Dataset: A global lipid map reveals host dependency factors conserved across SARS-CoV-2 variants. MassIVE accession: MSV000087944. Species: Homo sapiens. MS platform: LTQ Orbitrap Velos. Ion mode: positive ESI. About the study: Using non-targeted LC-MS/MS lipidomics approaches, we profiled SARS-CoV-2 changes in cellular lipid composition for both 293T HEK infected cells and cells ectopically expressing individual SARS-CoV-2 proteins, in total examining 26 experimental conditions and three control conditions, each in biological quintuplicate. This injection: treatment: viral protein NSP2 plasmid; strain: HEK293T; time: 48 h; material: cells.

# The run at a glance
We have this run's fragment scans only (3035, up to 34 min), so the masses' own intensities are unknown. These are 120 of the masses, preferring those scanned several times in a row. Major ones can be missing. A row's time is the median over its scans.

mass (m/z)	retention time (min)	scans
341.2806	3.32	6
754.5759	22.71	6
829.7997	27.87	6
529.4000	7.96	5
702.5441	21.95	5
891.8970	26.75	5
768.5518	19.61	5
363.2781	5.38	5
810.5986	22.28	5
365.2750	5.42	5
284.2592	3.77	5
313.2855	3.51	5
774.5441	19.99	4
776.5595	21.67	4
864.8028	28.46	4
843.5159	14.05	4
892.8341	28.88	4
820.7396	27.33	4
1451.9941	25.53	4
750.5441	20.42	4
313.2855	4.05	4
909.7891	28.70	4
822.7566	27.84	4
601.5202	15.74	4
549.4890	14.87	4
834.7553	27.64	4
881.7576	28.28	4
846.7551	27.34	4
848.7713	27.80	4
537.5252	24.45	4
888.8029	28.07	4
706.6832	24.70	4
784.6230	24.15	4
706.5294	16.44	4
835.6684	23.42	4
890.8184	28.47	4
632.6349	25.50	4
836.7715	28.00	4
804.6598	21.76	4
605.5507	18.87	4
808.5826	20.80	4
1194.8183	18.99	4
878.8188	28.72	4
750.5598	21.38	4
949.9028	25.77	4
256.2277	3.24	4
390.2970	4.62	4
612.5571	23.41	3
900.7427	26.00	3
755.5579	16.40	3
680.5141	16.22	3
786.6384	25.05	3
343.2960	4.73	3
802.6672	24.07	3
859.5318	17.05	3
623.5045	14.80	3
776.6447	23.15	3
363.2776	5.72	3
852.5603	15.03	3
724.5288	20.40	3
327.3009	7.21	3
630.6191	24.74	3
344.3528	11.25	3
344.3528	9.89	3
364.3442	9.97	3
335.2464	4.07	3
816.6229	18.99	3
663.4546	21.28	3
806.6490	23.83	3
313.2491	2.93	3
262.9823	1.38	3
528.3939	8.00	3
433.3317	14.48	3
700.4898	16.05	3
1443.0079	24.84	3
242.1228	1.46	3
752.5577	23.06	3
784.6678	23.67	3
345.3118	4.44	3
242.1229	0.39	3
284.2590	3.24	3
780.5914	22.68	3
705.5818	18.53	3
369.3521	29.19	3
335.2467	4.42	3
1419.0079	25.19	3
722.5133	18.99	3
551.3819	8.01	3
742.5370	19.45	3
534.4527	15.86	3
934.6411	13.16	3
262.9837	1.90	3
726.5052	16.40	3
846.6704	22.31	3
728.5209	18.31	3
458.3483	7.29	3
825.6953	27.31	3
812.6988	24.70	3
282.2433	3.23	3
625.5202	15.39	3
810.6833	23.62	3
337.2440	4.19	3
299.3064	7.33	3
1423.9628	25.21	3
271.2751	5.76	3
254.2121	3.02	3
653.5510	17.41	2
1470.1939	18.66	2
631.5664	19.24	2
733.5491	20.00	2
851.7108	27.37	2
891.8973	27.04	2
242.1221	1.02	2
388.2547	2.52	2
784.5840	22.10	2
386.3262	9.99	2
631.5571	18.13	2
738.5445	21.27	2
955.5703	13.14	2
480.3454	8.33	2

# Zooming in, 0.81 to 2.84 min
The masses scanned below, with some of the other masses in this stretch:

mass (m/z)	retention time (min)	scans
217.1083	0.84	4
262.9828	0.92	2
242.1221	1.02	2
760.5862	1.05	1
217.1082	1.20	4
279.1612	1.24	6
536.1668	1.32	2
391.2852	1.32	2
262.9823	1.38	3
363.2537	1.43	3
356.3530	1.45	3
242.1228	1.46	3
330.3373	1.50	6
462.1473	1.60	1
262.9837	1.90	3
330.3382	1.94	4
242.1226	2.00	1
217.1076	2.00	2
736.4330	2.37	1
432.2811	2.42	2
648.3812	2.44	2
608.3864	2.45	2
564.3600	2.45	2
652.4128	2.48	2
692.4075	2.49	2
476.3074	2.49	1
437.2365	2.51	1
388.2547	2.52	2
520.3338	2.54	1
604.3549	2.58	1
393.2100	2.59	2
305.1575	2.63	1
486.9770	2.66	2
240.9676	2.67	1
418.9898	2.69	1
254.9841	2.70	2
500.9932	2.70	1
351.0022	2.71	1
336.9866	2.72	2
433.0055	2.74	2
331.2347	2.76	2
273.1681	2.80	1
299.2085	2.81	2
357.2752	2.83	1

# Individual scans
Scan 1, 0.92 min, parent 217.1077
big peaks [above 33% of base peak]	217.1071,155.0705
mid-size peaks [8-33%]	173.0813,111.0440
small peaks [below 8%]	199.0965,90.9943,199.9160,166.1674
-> Formula only (level 4): C10H16O5, [M+H]+.
Annotated peaks: 111.0440 C6H7O2+; 155.0705 C8H11O3+; 173.0813 C8H13O4+; 199.0965 C10H15O4+; 217.1071 C10H17O5+ (precursor)

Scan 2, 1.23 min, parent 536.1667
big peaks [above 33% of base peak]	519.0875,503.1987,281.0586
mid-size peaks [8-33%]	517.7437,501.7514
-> Reads as siloxane background ion. This scan alone may not settle the call.

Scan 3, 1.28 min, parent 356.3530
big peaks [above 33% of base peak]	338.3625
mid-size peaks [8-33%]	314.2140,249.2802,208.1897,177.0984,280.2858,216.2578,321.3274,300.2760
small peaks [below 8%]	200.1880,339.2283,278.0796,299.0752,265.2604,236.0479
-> Ion formula probably C22H46NO2+. Much of the strong signal is not assigned to this ion.

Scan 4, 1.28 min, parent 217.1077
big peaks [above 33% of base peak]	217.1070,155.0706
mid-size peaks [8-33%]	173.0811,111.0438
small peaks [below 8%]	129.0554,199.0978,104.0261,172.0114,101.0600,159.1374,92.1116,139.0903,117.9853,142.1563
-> Ion formula probably C10H17O5+. The call may need more than this one scan.
Annotated peaks: 101.0600 C5H9O2+; 111.0438 C6H7O2+; 129.0554 C6H9O3+; 155.0706 C8H11O3+; 173.0811 C8H13O4+; 199.0978 C10H15O4+; 217.1070 C10H17O5+ (precursor)
Possible structures (probability): bis(2-hydroxyethyl) hexanedioate, O=C(CCCCC(=O)OCCO)OCCO as [M+H-H2O]+ 7%; Lactone G (AA-DEG), O=C1CCCCC(=O)OCCOCCO1 as [M+H]+ 7%; 6-[2-(2-hydroxyethoxy)ethoxy]-6-oxohexanoic acid, O=C(O)CCCCC(=O)OCCOCCO as [M+H-H2O]+ 5%; not listed 81%

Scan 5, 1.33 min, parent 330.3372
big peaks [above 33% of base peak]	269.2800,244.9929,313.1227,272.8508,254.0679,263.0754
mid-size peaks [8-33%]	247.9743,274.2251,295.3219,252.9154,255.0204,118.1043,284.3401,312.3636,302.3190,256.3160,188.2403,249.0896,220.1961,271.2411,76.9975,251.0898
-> Ion formula probably C20H44NO2+. Much of the strong signal is not assigned to this ion.

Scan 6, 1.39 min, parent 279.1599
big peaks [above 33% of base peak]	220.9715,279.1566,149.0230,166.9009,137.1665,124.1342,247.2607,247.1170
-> Ion formula probably C16H23O4+. This scan alone may not settle the call.

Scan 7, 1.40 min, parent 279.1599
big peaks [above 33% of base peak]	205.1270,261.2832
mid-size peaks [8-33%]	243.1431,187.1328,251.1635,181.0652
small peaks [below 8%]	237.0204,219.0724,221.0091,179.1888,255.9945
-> Ion formula probably C16H23O4+. This scan alone may not settle the call. Much of the strong signal is not assigned to this ion.

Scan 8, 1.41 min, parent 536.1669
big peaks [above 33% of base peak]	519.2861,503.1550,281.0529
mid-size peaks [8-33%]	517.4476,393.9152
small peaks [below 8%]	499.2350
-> Reads as siloxane background ion. This scan alone may not settle the call.

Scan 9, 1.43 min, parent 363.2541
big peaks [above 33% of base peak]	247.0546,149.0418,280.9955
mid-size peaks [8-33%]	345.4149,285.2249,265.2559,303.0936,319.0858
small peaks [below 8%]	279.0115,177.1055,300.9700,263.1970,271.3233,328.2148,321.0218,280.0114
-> The ion is C22H35O4+. This scan alone may not settle the call. Much of the strong signal is not assigned to this ion.

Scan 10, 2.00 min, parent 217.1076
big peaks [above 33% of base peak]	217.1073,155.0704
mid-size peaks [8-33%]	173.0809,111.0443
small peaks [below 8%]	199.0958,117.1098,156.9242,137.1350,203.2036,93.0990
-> Ion formula probably C10H17O5+. The call may need more than this one scan.
Annotated peaks: 111.0443 C6H7O2+; 155.0704 C8H11O3+; 173.0809 C8H13O4+; 199.0958 C10H15O4+; 217.1073 C10H17O5+ (precursor)
Possible structures (probability): bis(2-hydroxyethyl) hexanedioate, O=C(CCCCC(=O)OCCO)OCCO as [M+H-H2O]+ 9%; Lactone G (AA-DEG), O=C1CCCCC(=O)OCCOCCO1 as [M+H]+ 9%; 6-[2-(2-hydroxyethoxy)ethoxy]-6-oxohexanoic acid, O=C(O)CCCCC(=O)OCCOCCO as [M+H-H2O]+ 6%; not listed 76%

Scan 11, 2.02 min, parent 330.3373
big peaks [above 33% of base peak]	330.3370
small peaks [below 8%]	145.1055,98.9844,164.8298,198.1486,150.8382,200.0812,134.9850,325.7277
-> Ion formula probably C20H44NO2+.

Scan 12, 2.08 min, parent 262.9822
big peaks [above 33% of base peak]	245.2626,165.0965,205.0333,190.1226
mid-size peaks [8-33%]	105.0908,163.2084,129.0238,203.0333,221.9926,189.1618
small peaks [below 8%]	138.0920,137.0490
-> Not annotated.

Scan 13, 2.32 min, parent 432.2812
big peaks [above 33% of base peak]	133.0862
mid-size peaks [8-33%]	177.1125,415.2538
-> Best structure, with high confidence: Nonaethylene glycol, OCCOCCOCCOCCOCCOCCOCCOCCOCCO (C18H38O10, [M+NH4]+). Class: Organooxygen compounds.
Annotated peaks: 133.0862 C6H13O3+ from *CCOCCOCCO; 177.1125 C8H17O4+ from *CCOCCOCCOCCO; 415.2538 C18H39O10+
Possible structures for C18H38O10 [M+NH4]+ (probability): Nonaethylene glycol, OCCOCCOCCOCCOCCOCCOCCOCCOCCO 92%; not listed 8%

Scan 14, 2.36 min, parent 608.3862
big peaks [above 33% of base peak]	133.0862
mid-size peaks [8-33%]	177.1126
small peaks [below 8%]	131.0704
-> Best structure, with high confidence: HO-PEG13-OH, OCCOCCOCCOCCOCCOCCOCCOCCOCCOCCOCCOCCOCCO (C26H54O14, [M+NH4]+). Class: Organooxygen compounds.
Annotated peaks: 131.0704 C6H11O3+; 133.0862 C6H13O3+ from *CCOCCOCCO; 177.1126 C8H17O4+ from *CCOCCOCCOCCO
Possible structures for C26H54O14 [M+NH4]+ (probability): HO-PEG13-OH, OCCOCCOCCOCCOCCOCCOCCOCCOCCOCCOCCOCCOCCO 93%; not listed 7%

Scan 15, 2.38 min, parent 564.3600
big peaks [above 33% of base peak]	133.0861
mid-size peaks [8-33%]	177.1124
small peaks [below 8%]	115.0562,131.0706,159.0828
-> Best structure, with high confidence: dodecaethylene glycol, OCCOCCOCCOCCOCCOCCOCCOCCOCCOCCOCCOCCO (C24H50O13, [M+NH4]+). Class: Organooxygen compounds.
Annotated peaks: 131.0706 C6H11O3+; 133.0861 C6H13O3+ from *CCOCCOCCO; 177.1124 C8H17O4+ from *CCOCCOCCOCCO
Possible structures for C24H50O13 [M+NH4]+ (probability): dodecaethylene glycol, OCCOCCOCCOCCOCCOCCOCCOCCOCCOCCOCCOCCO 92%; not listed 8%

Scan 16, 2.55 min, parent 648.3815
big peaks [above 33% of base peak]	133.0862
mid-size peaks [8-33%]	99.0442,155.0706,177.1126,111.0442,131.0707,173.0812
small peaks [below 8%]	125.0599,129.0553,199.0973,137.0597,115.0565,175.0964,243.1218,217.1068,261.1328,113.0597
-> Ion C28H58NO15+, likely [M+NH4]+ of C28H54O15; structure open.
Annotated peaks: 99.0442 C5H7O2+; 111.0442 C6H7O2+; 113.0597 C6H9O2+; 125.0599 C7H9O2+; 129.0553 C6H9O3+; 131.0707 C6H11O3+; 133.0862 C6H13O3+; 137.0597 C8H9O2+; 155.0706 C8H11O3+; 173.0812 C8H13O4+; 175.0964 C8H15O4+; 177.1126 C8H17O4+; 199.0973 C10H15O4+; 217.1068 C10H17O5+; 261.1328 C12H21O6+

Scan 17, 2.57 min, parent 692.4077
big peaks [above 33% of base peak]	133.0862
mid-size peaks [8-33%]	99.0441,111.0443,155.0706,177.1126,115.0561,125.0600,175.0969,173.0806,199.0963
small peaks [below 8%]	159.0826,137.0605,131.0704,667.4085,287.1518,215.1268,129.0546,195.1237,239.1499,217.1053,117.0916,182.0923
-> Ion formula probably C30H62NO16+.
Annotated peaks: 99.0441 C5H7O2+; 111.0443 C6H7O2+; 117.0916 C6H13O2+; 125.0600 C7H9O2+; 129.0546 C6H9O3+; 131.0704 C6H11O3+; 133.0862 C6H13O3+; 137.0605 C8H9O2+; 155.0706 C8H11O3+; 173.0806 C8H13O4+; 175.0969 C8H15O4+; 177.1126 C8H17O4+; 195.1237 C8H19O5+; 199.0963 C10H15O4+; 239.1499 C10H23O6+

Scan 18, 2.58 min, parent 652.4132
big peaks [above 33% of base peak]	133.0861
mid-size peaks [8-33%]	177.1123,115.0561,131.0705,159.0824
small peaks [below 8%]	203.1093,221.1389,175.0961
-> Likely HO-PEG14-OH, OCCOCCOCCOCCOCCOCCOCCOCCOCCOCCOCCOCCOCCOCCO (C28H58O15, [M+NH4]+). Class: Organooxygen compounds.
Annotated peaks: 131.0705 C6H11O3+; 133.0861 C6H13O3+ from *CCOCCOCCO; 175.0961 C8H15O4+; 177.1123 C8H17O4+ from *CCOCCOCCOCCO; 221.1389 C10H21O5+ from *CCOCCOCCOCCOCCO
Possible structures for C28H58O15 [M+NH4]+ (probability): HO-PEG14-OH, OCCOCCOCCOCCOCCOCCOCCOCCOCCOCCOCCOCCOCCOCCO 80%; not listed 20%

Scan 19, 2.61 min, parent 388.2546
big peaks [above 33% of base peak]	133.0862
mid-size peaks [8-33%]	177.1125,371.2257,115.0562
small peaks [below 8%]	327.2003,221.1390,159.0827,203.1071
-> Likely Octaethylene glycol, OCCOCCOCCOCCOCCOCCOCCOCCO (C16H34O9, [M+NH4]+). Class: Organooxygen compounds.
Annotated peaks: 133.0862 C6H13O3+ from *CCOCCOCCO; 177.1125 C8H17O4+ from *CCOCCOCCOCCO; 203.1071 C13H15O2+
Possible structures for C16H34O9 [M+NH4]+ (probability): Octaethylene glycol, OCCOCCOCCOCCOCCOCCOCCOCCO 88%; not listed 12%

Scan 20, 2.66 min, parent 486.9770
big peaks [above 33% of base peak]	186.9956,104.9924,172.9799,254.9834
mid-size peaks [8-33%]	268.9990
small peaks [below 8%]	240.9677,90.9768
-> Probably not a sample metabolite as such: salt cluster ion, C10H12O10F3Na6+.

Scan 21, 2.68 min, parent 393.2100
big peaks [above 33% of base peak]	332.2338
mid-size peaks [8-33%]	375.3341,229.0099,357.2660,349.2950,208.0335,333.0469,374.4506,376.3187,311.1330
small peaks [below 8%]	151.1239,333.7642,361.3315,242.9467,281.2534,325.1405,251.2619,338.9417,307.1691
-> Comes out with scan 19, and the two masses fit one molecule, C16H34O9, as [M+NH4]+ there and [M+Na]+ here. So this ion is probably C16H34NaO9+.

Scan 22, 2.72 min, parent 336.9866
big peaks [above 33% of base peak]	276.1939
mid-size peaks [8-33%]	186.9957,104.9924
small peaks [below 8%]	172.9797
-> Reads as inorganic or metal-containing ion. This scan alone may not settle the call.

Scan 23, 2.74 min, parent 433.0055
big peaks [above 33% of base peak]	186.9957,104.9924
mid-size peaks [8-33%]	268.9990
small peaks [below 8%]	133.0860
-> Probably not a sample metabolite as such: salt cluster ion, C10H15O10Na6+.

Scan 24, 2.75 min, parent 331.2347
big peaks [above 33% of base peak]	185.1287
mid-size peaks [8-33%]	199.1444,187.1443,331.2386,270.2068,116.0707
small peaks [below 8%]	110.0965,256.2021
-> Candidate ion formulas, none certain: C15H31N4O4+ 0.78. Top candidate: [M+H]+ of C15H30N4O4. Assuming C15H31N4O4+: fragment formulas: 256.2021 C13H26N3O2+, 199.1444 C10H19N2O2+, 187.1443 C9H19N2O2+, 185.1287 C9H17N2O2+, 116.0707 C5H10NO2+, 110.0965 C7H12N+.

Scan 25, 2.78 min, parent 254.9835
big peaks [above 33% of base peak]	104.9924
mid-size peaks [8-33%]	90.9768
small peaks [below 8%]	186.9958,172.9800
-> Probably not a sample metabolite as such: salt cluster ion, C5H7O6Na4+.

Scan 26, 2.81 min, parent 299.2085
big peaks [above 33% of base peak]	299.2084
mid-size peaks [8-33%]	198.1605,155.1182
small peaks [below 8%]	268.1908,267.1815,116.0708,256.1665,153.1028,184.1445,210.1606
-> Neutral losses: CH4O to 267.1815. By mass alone: 155.1182 C8H15N2O+, 116.0708 C5H10NO2+. Candidate ion formulas, none certain: C14H27N4O3+ 0.44.

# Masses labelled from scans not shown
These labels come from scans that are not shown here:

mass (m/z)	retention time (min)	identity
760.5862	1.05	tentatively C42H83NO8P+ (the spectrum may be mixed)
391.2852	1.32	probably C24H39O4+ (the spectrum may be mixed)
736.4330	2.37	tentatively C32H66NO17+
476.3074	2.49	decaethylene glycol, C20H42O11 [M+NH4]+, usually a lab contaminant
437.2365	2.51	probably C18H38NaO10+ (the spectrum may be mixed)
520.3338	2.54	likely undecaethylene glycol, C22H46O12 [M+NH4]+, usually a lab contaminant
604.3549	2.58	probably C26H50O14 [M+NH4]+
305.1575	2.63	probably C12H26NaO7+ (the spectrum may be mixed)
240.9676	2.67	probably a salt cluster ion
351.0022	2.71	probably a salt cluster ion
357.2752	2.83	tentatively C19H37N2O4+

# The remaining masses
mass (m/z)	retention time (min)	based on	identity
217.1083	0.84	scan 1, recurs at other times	probably C10H16O5 [M+H]+ (perhaps background, or a peak's tail)
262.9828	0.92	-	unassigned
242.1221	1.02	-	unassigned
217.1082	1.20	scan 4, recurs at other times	tentatively C10H17O5+ (perhaps background, or a peak's tail)
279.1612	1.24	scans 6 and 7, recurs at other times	tentatively C16H23O4+ (perhaps background, or a peak's tail)
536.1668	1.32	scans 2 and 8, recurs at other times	probably a siloxane background ion (perhaps background, or a peak's tail)
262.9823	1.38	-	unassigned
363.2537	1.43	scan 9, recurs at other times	probably C22H35O4+ (the spectrum may be mixed) (perhaps background, or a peak's tail)
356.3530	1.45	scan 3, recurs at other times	tentatively C22H46NO2+ (the spectrum may be mixed) (perhaps background, or a peak's tail)
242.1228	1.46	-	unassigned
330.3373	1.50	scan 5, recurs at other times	tentatively C20H44NO2+ (the spectrum may be mixed) (perhaps background, or a peak's tail)
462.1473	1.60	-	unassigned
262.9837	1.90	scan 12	unassigned
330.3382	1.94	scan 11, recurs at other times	tentatively C20H44NO2+ (perhaps background, or a peak's tail)
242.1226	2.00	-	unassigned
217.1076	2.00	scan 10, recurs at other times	tentatively C10H17O5+ (perhaps background, or a peak's tail)
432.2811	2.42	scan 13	Nonaethylene glycol, C18H38O10 [M+NH4]+, usually a lab contaminant
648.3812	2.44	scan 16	probably C28H54O15 [M+NH4]+
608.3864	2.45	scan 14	HO-PEG13-OH, C26H54O14 [M+NH4]+, usually a lab contaminant
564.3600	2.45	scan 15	dodecaethylene glycol, C24H50O13 [M+NH4]+, usually a lab contaminant
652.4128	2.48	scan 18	likely HO-PEG14-OH, C28H58O15 [M+NH4]+, usually a lab contaminant
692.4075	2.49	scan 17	tentatively C30H62NO16+
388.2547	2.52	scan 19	likely Octaethylene glycol, C16H34O9 [M+NH4]+, usually a lab contaminant
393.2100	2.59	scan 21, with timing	probably [M+Na]+ of the molecule that gives 388.2547 (likely Octaethylene glycol), usually a lab contaminant
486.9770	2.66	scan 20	probably a salt cluster ion
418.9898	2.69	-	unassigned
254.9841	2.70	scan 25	probably a salt cluster ion
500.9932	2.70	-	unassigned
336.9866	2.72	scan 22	probably an inorganic or metal-containing ion
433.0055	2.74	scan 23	probably a salt cluster ion
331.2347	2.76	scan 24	unassigned
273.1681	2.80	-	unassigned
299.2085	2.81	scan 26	unassigned

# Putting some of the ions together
- At 2.52 min, 2 masses probably come from one molecule, likely Octaethylene glycol (C16H34O9), usually a lab contaminant: 388.2547 [M+NH4]+ and 393.2100 [M+Na]+.